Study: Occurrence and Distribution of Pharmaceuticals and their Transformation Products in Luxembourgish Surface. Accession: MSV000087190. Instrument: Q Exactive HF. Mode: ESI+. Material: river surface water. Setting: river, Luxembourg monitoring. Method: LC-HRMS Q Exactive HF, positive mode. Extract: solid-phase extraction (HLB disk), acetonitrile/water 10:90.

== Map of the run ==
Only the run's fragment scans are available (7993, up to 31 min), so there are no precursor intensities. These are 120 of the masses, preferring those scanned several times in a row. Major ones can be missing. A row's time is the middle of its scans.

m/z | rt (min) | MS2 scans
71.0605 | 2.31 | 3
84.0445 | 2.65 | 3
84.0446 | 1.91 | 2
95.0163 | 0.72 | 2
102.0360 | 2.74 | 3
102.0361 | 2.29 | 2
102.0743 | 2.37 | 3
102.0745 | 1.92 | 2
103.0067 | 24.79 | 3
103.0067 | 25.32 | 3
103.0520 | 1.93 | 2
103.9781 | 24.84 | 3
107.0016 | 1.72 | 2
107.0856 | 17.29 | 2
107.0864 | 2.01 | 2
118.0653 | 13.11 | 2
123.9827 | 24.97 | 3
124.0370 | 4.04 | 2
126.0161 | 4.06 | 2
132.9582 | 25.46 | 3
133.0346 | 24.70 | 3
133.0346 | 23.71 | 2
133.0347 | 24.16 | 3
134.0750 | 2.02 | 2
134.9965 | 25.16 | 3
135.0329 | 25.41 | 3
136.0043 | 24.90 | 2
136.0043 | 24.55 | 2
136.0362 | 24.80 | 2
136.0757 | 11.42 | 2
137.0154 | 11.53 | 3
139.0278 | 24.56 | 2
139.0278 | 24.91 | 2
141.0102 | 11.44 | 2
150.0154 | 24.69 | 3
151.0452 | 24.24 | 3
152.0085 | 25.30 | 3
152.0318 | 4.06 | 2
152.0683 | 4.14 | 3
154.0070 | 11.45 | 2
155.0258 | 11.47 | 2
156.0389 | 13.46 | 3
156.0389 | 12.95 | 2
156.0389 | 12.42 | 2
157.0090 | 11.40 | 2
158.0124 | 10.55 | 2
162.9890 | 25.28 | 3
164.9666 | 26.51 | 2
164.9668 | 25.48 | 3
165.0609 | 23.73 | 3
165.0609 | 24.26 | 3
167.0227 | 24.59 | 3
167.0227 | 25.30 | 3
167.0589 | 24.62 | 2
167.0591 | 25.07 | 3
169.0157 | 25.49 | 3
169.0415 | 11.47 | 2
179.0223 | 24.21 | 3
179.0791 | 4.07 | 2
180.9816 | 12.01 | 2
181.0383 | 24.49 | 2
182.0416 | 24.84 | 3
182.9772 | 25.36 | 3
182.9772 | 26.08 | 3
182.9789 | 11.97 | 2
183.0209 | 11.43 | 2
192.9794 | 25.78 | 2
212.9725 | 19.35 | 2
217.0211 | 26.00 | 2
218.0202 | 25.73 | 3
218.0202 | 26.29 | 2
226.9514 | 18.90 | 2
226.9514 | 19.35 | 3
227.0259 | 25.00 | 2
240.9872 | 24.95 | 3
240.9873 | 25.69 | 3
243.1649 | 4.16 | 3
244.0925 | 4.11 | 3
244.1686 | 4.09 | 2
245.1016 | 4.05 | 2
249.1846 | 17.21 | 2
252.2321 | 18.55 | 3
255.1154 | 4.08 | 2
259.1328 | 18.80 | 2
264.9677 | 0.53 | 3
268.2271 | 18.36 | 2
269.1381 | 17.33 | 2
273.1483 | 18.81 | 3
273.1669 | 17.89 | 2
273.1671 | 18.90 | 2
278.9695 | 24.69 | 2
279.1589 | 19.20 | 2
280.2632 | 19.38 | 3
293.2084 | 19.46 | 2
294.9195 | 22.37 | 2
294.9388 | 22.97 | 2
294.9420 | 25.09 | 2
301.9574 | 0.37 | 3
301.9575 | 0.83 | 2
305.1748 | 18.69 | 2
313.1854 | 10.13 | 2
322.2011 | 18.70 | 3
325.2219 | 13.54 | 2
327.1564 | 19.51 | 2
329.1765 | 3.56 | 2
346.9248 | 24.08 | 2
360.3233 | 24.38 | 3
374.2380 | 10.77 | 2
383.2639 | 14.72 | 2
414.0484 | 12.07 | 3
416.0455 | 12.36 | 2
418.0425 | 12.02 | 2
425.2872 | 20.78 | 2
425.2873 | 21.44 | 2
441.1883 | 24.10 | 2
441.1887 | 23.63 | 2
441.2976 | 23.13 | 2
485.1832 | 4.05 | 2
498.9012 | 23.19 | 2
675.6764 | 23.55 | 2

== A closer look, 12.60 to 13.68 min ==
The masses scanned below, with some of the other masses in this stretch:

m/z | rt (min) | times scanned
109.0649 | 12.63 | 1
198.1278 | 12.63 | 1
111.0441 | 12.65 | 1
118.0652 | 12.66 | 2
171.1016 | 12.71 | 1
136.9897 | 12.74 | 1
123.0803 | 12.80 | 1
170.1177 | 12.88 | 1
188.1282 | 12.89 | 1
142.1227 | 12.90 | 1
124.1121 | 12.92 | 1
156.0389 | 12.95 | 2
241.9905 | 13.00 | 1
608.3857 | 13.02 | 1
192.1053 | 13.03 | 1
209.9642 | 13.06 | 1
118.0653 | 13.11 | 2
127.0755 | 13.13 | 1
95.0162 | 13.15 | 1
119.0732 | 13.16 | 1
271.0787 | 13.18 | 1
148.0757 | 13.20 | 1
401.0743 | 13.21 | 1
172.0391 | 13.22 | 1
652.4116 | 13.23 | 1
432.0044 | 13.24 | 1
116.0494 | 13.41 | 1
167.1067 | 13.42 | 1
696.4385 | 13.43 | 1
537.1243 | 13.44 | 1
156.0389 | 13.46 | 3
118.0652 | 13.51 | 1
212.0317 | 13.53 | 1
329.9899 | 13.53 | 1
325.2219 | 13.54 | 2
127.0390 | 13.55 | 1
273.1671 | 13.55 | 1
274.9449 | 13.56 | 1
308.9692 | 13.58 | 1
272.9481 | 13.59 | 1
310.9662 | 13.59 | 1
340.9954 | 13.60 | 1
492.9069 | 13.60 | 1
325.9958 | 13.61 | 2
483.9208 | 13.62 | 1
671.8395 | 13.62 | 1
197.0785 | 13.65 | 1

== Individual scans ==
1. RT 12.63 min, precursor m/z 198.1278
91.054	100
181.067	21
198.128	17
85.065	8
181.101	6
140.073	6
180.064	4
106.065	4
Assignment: Ion formula C14H16N+; adduct and structure open. Confidence 1.00.
Fragment ions: 198.128: precursor; 181.101: C14H13+ (loss of NH3); 91.054: C7H7+

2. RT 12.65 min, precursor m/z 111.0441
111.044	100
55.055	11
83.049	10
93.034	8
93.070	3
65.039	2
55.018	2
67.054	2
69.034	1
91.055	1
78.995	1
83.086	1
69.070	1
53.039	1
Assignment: C6H7O2+; most likely C6H6O2 as [M+H]+. No structure assigned. Confidence 0.90.
Chance of each structure for C6H6O2 [M+H]+: 0.04 cyclohex-3-ene-1,2-dione, O=C1C=CCCC1=O; 0.03 2-methylidenecyclopentane-1,3-dione, C=C1C(=O)CCC1=O; 0.03 2-ethenyl-2H-furan-5-one, C=CC1C=CC(=O)O1; 0.90 none of these
Fragment ions: 111.044: precursor; 93.034: C6H5O+ (loss of H2O); 83.049: C5H7O+ (loss of CO); 69.034: C4H5O+ (loss of C2H2O); 67.054: C5H7+ (loss of CO2); 65.039: C5H5+ (loss of CH2O2); 55.055: C4H7+ (loss of C2O2); 55.018: C3H3O+ (loss of C3H4O); 53.039: C4H5+ (loss of C2H2O2)

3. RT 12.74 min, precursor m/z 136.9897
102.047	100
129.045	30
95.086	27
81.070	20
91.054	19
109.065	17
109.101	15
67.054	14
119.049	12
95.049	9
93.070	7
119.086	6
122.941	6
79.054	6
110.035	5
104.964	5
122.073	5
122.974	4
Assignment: Reads as iron adduct ion (FeC2H9O3+). A better scan would help confirm this. Confidence 0.95.

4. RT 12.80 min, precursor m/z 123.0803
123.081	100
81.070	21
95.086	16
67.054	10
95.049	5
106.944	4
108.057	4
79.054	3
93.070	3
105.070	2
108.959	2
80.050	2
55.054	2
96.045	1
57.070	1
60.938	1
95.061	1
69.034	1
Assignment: C8H11O+; most likely C8H10O as [M+H]+. No structure assigned. Confidence 0.97.
Chance of each structure for C8H10O [M+H]+: 0.06 3,4-Xylenol, Cc1ccc(O)cc1C; 0.04 2-Methylbenzyl alcohol, Cc1ccccc1CO; 0.04 2,4-dimethylphenol, Cc1ccc(O)c(C)c1; 0.04 4-Ethylphenol, CCc1ccc(O)cc1; 0.04 2,6-Xylenol, Cc1cccc(C)c1O; 0.78 none of these
Fragment ions: 123.081: precursor; 108.057: C7H8O+•; 105.070: C8H9+ (loss of H2O); 95.086: C7H11+ (loss of CO); 95.049: C6H7O+ (loss of C2H4); 93.070: C7H9+ (loss of CH2O); 81.070: C6H9+ (loss of C2H2O); 79.054: C6H7+ (loss of C2H4O); 67.054: C5H7+ (loss of C3H4O); 57.070: C4H9+ (loss of C4H2O); 55.054: C4H7+ (loss of C4H4O)

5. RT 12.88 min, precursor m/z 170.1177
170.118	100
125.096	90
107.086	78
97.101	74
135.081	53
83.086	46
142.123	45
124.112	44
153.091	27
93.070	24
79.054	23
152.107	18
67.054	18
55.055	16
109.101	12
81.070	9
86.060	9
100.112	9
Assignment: Ion formula C9H16NO2+; adduct and structure open. Confidence 1.00.
Fragment ions: 170.118: precursor; 153.091: C9H13O2+ (loss of NH3); 152.107: C9H14NO+ (loss of H2O); 142.123: C8H16NO+ (loss of CO); 135.081: C9H11O+ (loss of H2O + NH3); 125.096: C8H13O+ (loss of CH3NO); 124.112: C8H14N+ (loss of CH2O2); 109.101: C8H13+ (loss of CH3NO2); 107.086: C8H11+ (loss of CH5NO2); 100.112: C6H14N+ (loss of C3H2O2); 97.101: C7H13+ (loss of C2H3NO2); 93.070: C7H9+ (loss of C2H7NO2); 86.060: C4H8NO+ (loss of C5H8O); 83.086: C6H11+ (loss of C3H5NO2); 81.070: C6H9+ (loss of C3H7NO2); 79.054: C6H7+ (loss of C3H9NO2); 67.054: C5H7+; 55.055: C4H7+

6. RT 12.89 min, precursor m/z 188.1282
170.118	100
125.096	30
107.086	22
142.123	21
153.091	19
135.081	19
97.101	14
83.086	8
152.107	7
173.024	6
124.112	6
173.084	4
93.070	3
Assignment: Tentatively 9-amino-9-oxononanoic acid, NC(=O)CCCCCCCC(=O)O (C9H17NO3, [M+H]+). Confidence 0.52.
Chance of each structure for C9H17NO3 [M+H]+: 0.52 9-amino-9-oxononanoic acid, NC(=O)CCCCCCCC(=O)O; 0.07 8-amino-7-oxononanoic acid, CC(N)C(=O)CCCCCC(=O)O; 0.05 8-amino-2-methyl-8-oxooctanoic acid, CC(CCCCCC(N)=O)C(=O)O; 0.36 none of these
Fragment ions: 170.118: C9H16NO2+ (loss of H2O); 153.091: C9H13O2+ (loss of H2O + NH3); 152.107: C9H14NO+ (loss of 2 H2O); 142.123: C8H16NO+ (loss of CH2O2); 135.081: C9H11O+ (loss of 2 H2O + NH3); 125.096: C8H13O+ (loss of CH5NO2); 124.112: C8H14N+ (loss of CH2O2 + H2O); 107.086: C8H11+; 97.101: C7H13+ (loss of C2H5NO3); 83.086: C6H11+

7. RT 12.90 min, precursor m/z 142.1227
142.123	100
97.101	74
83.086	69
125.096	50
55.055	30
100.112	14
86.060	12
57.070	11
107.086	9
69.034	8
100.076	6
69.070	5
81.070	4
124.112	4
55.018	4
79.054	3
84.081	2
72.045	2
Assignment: Ion formula C8H16NO+; adduct and structure open. Confidence 1.00.
Fragment ions: 142.123: precursor; 125.096: C8H13O+ (loss of NH3); 124.112: C8H14N+ (loss of H2O); 107.086: C8H11+ (loss of H2O + NH3); 100.112: C6H14N+ (loss of C2H2O); 100.076: C5H10NO+ (loss of C3H6); 97.101: C7H13+ (loss of CH3NO); 86.060: C4H8NO+ (loss of C4H8); 83.086: C6H11+ (loss of C2H5NO); 81.070: C6H9+ (loss of C2H7NO); 69.070: C5H9+ (loss of C3H7NO); 69.034: C4H5O+ (loss of C4H11N); 57.070: C4H9+ (loss of C4H7NO); 55.055: C4H7+ (loss of C4H9NO); 55.018: C3H3O+ (loss of C5H13N)

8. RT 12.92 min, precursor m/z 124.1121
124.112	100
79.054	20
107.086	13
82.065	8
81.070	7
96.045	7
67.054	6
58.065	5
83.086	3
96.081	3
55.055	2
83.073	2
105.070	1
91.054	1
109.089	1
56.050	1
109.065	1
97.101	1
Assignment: Ion formula C8H14N+; adduct and structure open. Confidence 0.95.
Fragment ions: 124.112: precursor; 107.086: C8H11+ (loss of NH3); 96.081: C6H10N+ (loss of C2H4); 83.086: C6H11+ (loss of C2H3N); 82.065: C5H8N+ (loss of C3H6); 81.070: C6H9+ (loss of C2H5N); 79.054: C6H7+ (loss of C2H7N); 67.054: C5H7+ (loss of C3H7N); 58.065: C3H8N+ (loss of C5H6); 56.050: C3H6N+ (loss of C5H8); 55.055: C4H7+ (loss of C4H7N)

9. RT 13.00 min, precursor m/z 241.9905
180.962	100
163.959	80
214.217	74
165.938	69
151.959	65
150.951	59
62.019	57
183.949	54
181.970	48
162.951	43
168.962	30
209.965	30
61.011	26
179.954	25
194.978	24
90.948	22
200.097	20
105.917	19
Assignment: Likely inorganic or metal-containing ion. Confidence 0.80.

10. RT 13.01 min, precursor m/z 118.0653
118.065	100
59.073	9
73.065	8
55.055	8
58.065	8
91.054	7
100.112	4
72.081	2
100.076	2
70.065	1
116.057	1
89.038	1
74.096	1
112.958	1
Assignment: Ion formula C8H8N+; adduct and structure open.

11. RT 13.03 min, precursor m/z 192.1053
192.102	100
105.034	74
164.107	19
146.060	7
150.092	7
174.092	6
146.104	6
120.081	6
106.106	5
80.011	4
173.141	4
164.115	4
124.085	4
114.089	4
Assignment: Tentative formulas, best first: C8H18NO2S+, score 0.13.

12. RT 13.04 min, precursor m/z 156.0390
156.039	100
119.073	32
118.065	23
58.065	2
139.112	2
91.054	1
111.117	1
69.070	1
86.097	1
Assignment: Ion formula probably C8H9ClN+. What was isolated is the M+2 isotope of that ion. Confidence 0.76.

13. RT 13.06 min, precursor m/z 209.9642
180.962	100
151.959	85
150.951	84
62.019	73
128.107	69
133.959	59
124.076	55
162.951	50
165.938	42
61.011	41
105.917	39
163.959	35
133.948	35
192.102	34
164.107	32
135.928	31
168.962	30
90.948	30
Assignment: Likely inorganic or metal-containing ion. Confidence 0.80.

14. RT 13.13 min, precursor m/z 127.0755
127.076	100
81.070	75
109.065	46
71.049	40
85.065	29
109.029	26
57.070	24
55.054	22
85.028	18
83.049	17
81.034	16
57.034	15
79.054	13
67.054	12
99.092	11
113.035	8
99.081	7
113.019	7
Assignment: C7H11O2+; most likely C7H10O2 as [M+H]+. No structure assigned. Confidence 0.84.
Chance of each structure for C7H10O2 [M+H]+: 0.12 5-methylhex-4-ene-2,3-dione, CC(=O)C(=O)C=C(C)C; 0.06 2-oxohept-3-enal, CCCC=CC(=O)C=O; 0.06 CC1CC(C)C(=O)C1=O; 0.05 2-methylhex-2-enedial, CC(C=O)=CCCC=O; 0.71 none of these
Fragment ions: 127.076: precursor; 109.065: C7H9O+ (loss of H2O); 99.081: C6H11O+ (loss of CO); 85.065: C5H9O+ (loss of C2H2O); 85.028: C4H5O2+ (loss of C3H6); 83.049: C5H7O+ (loss of C2H4O); 81.070: C6H9+ (loss of CH2O2); 81.034: C5H5O+ (loss of C2H6O); 79.054: C6H7+ (loss of CH4O2); 71.049: C4H7O+ (loss of C3H4O); 67.054: C5H7+ (loss of C2H4O2); 57.070: C4H9+ (loss of C3H2O2); 57.034: C3H5O+ (loss of C4H6O); 55.054: C4H7+ (loss of C3H4O2)

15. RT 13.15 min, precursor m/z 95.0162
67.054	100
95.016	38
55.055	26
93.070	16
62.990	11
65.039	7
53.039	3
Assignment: C2H7O2S+; most likely C2H6O2S as [M+H]+. No structure assigned.

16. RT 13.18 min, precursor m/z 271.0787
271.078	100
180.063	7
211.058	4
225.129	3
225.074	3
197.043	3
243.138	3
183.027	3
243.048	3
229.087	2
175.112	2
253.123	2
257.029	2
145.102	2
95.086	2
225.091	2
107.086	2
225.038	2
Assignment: Ion formula probably C10H16NaO7+. Confidence 0.75.
Chance of each structure for C10H16O7 [M+Na]+: 0.34 5-ethoxy-3-ethoxycarbonyl-3-hydroxy-5-oxopentanoic acid, CCOC(=O)CC(O)(CC(=O)O)C(=O)OCC; 0.16 CCOC(=O)CC(O)(CC(=O)OCC)C(=O)O; 0.05 CCOC(=O)C(O)(CC(=O)OC)CC(=O)OC; 0.45 none of these
Fragment ions: 271.078: precursor; 243.048: C8H12NaO7+ (loss of C2H4); 225.074: C9H14NaO5+ (loss of CH2O2); 211.058: C8H12NaO5+ (loss of C2H4O2); 197.043: C7H10NaO5+ (loss of C3H6O2); 183.027: C6H8NaO5+ (loss of C4H8O2); 107.086: C8H11+; 95.086: C7H11+

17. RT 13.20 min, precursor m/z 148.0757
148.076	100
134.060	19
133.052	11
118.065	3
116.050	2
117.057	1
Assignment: C9H10NO+; most likely C9H9NO as [M+H]+. No structure assigned. Confidence 0.95.
Chance of each structure: 0.15 5-Methoxyindole, COc1ccc2[nH]ccc2c1 as [M+H]+; 0.04 Methyl 2-(methylamino)benzoate, CNc1ccccc1C(=O)OC as [M+H-H2O]+; 0.81 none of these
Fragment ions: 148.076: precursor; 134.060: C8H8NO+ (loss of CH2); 133.052: C8H7NO+•; 118.065: C8H8N+ (loss of CH2O); 116.050: C8H6N+ (loss of CH4O)

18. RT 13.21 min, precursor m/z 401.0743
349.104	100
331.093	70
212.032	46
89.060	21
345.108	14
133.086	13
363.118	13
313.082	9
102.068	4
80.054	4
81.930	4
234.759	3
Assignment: By mass alone: 133.086 C6H13O3+, 89.060 C4H9O2+. Possible markers: 89.060 (polyethylene glycol unit). Tentative formulas, best first: C17H18KN2O7+, score 0.13; C16H18ClN2O8+, score 0.09.

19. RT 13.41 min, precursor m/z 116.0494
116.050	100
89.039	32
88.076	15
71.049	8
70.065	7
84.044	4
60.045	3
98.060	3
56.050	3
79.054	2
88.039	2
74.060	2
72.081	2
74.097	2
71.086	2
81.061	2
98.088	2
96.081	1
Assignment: Ion formula C8H6N+; adduct and structure open.

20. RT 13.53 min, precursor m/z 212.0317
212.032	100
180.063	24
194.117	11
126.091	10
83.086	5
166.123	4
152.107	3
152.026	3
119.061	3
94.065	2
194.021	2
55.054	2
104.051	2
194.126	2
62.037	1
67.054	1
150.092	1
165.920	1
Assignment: Ion formula probably C10H7NNaO3+. Another ion of the same compound would help confirm this.

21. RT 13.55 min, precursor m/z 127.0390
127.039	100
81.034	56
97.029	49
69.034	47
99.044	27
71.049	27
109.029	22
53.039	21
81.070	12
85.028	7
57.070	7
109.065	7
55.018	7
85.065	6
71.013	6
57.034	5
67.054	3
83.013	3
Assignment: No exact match. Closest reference: Monomethyl glutaric acid, COC(=O)CCCC(=O)O ([M+H-H2O]+ 129.0546), shifted by -2.0157 (-H2). That gives C6H7O3+. Treat the relationship as a lead only.
Fragment ions: 127.039: precursor; 109.029: C6H5O2+ (loss of H2O); 99.044: C5H7O2+ (loss of CO); 97.029: C5H5O2+ (loss of CH2O); 85.028: C4H5O2+ (loss of C2H2O); 83.013: C4H3O2+ (loss of C2H4O); 81.034: C5H5O+ (loss of CH2O2); 71.049: C4H7O+ (loss of C2O2); 71.013: C3H3O2+ (loss of C3H4O); 69.034: C4H5O+ (loss of C2H2O2); 57.034: C3H5O+ (loss of C3H2O2); 55.018: C3H3O+ (loss of C3H4O2); 53.039: C4H5+ (loss of C2H2O3)

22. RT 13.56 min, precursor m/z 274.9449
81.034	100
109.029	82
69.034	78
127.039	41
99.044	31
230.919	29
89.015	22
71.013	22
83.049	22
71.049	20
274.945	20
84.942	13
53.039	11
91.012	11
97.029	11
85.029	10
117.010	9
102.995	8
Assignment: By mass alone: 71.049 C4H7O+, 71.013 C3H3O2+, 69.034 C4H5O+, 53.039 C4H5+. Tentative formulas, best first: C9H5Cl2N2O2S+, score 0.23.

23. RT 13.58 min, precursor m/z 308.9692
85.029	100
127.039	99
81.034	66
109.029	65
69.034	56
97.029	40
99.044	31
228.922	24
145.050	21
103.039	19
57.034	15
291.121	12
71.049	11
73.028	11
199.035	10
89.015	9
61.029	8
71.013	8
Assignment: Ion formula C8H12Cl3O6+; adduct and structure open. Confidence 1.00.
Fragment ions: 228.922: C6H4Cl3O3+; 145.050: C6H9O4+; 127.039: C6H7O3+; 109.029: C6H5O2+; 103.039: C4H7O3+; 99.044: C5H7O2+; 97.029: C5H5O2+; 89.015: C4H6Cl+; 85.029: C4H5O2+; 81.034: C5H5O+; 73.028: C3H5O2+; 71.049: C4H7O+; 71.013: C3H3O2+; 69.034: C4H5O+; 61.029: C2H5O2+; 57.034: C3H5O+

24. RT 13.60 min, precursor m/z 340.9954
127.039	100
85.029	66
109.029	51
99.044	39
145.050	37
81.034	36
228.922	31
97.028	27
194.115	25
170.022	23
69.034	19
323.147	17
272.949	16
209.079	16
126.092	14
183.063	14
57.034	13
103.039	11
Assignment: By mass alone: 127.039 C6H7O3+, 126.092 C7H12NO+, 109.029 C6H5O2+, 103.039 C4H7O3+, 99.044 C5H7O2+, 97.028 C5H5O2+, 85.029 C4H5O2+, 81.034 C5H5O+, 69.034 C4H5O+, 57.034 C3H5O+.

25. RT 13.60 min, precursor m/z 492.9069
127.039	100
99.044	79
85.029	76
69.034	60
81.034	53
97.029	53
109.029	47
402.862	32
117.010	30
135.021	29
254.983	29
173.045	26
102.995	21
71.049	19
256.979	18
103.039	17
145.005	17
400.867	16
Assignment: By mass alone: 127.039 C6H7O3+, 109.029 C6H5O2+, 103.039 C4H7O3+, 99.044 C5H7O2+, 97.029 C5H5O2+, 85.029 C4H5O2+, 81.034 C5H5O+, 71.049 C4H7O+, 69.034 C4H5O+.

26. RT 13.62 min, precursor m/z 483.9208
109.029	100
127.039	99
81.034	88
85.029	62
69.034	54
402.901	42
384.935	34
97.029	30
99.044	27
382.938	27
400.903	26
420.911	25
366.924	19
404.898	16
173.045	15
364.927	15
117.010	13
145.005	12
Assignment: By mass alone: 127.039 C6H7O3+, 109.029 C6H5O2+, 99.044 C5H7O2+, 97.029 C5H5O2+, 85.029 C4H5O2+, 81.034 C5H5O+, 69.034 C4H5O+.

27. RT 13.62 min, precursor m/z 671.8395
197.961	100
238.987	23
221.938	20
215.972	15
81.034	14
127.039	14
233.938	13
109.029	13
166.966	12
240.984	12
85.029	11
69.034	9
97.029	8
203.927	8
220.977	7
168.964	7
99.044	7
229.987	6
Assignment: Likely inorganic or metal-containing ion. Confidence 0.80.

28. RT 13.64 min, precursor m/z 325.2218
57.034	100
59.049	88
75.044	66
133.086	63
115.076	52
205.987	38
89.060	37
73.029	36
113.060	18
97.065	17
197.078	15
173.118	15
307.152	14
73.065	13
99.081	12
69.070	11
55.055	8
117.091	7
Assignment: C15H33O7+; most likely C15H32O7 as [M+H]+. No structure assigned. Confidence 0.91.
Chance of each structure for C15H32O7 [M+H]+: 0.12 CC(O)COCC(COCC(C)OCC(C)O)OCC(C)O; 0.05 CC(O)COC(C)COCC(O)COC(C)COC(C)CO; 0.83 none of these
Fragment ions: 173.118: C9H17O3+; 133.086: C6H13O3+; 117.091: C6H13O2+; 115.076: C6H11O2+; 113.060: C6H9O2+; 99.081: C6H11O+; 97.065: C6H9O+; 89.060: C4H9O2+; 75.044: C3H7O2+; 73.065: C4H9O+; 73.029: C3H5O2+; 69.070: C5H9+; 59.049: C3H7O+; 57.034: C3H5O+; 55.055: C4H7+

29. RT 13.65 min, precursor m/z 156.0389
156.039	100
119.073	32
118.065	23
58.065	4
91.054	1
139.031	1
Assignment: Ion formula probably C8H9ClN+. What was isolated is the M+2 isotope of that ion. Confidence 0.52.

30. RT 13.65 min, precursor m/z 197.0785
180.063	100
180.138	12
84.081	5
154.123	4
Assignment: Ion formula C8H14NaO4+; adduct and structure open. Another ion of the same compound would help confirm this. Some main peaks are unassigned, so the spectrum may be mixed.

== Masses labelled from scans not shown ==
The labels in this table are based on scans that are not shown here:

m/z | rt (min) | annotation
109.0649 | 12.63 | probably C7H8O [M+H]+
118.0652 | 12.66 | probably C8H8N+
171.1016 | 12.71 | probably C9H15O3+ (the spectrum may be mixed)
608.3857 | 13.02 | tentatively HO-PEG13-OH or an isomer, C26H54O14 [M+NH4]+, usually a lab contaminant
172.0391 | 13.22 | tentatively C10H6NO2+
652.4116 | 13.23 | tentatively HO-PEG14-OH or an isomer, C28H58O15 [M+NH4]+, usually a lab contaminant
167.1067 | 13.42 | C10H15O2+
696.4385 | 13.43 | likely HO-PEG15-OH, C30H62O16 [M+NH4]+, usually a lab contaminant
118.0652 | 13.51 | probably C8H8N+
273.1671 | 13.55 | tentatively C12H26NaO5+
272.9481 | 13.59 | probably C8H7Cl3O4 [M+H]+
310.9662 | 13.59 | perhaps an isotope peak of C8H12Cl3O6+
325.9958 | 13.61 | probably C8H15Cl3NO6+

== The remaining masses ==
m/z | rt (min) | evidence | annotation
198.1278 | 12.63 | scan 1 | C14H16N+
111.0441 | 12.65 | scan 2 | probably C6H6O2 [M+H]+
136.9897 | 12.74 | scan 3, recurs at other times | probably an iron adduct ion (perhaps background, or a peak's tail)
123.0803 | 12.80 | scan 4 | probably C8H10O [M+H]+
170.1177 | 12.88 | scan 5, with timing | probably [M+H-H2O]+ of the molecule that gives 188.1282 (tentatively 9-amino-9-oxononanoic acid)
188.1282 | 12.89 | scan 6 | tentatively 9-amino-9-oxononanoic acid, C9H17NO3 [M+H]+
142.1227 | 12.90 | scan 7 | C8H16NO+
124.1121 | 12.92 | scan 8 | C8H14N+
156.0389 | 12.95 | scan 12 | perhaps an isotope peak of C8H9ClN+
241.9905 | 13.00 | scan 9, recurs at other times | probably an inorganic or metal-containing ion (perhaps background, or a peak's tail)
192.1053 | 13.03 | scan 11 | unknown
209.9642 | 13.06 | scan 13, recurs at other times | probably an inorganic or metal-containing ion (perhaps background, or a peak's tail)
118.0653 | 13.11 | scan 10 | probably C8H8N+
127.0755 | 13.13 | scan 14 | probably C7H10O2 [M+H]+
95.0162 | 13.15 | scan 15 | probably C2H6O2S [M+H]+
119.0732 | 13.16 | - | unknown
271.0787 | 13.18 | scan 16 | tentatively C10H16NaO7+
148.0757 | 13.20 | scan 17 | probably C9H9NO [M+H]+
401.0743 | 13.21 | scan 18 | unknown
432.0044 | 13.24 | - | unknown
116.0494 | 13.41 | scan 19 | probably C8H6N+
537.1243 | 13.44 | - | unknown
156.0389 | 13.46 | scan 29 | perhaps an isotope peak of C8H9ClN+
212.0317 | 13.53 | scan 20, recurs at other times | tentatively C10H7NNaO3+ (perhaps background, or a peak's tail)
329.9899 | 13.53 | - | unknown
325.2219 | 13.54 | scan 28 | probably C15H32O7 [M+H]+
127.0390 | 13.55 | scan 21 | C6H7O3+
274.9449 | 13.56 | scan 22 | unknown
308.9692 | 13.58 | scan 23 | C8H12Cl3O6+
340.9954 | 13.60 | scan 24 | unknown
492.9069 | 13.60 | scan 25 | unknown
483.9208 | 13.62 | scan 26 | unknown
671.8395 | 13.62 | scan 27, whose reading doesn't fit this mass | unknown
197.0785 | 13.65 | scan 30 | probably C8H14NaO4+ (the spectrum may be mixed)

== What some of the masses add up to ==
- At 12.89 min, 2 masses probably come from one molecule, tentatively 9-amino-9-oxononanoic acid (C9H17NO3): 188.1282 [M+H]+ and 170.1177 [M+H-H2O]+.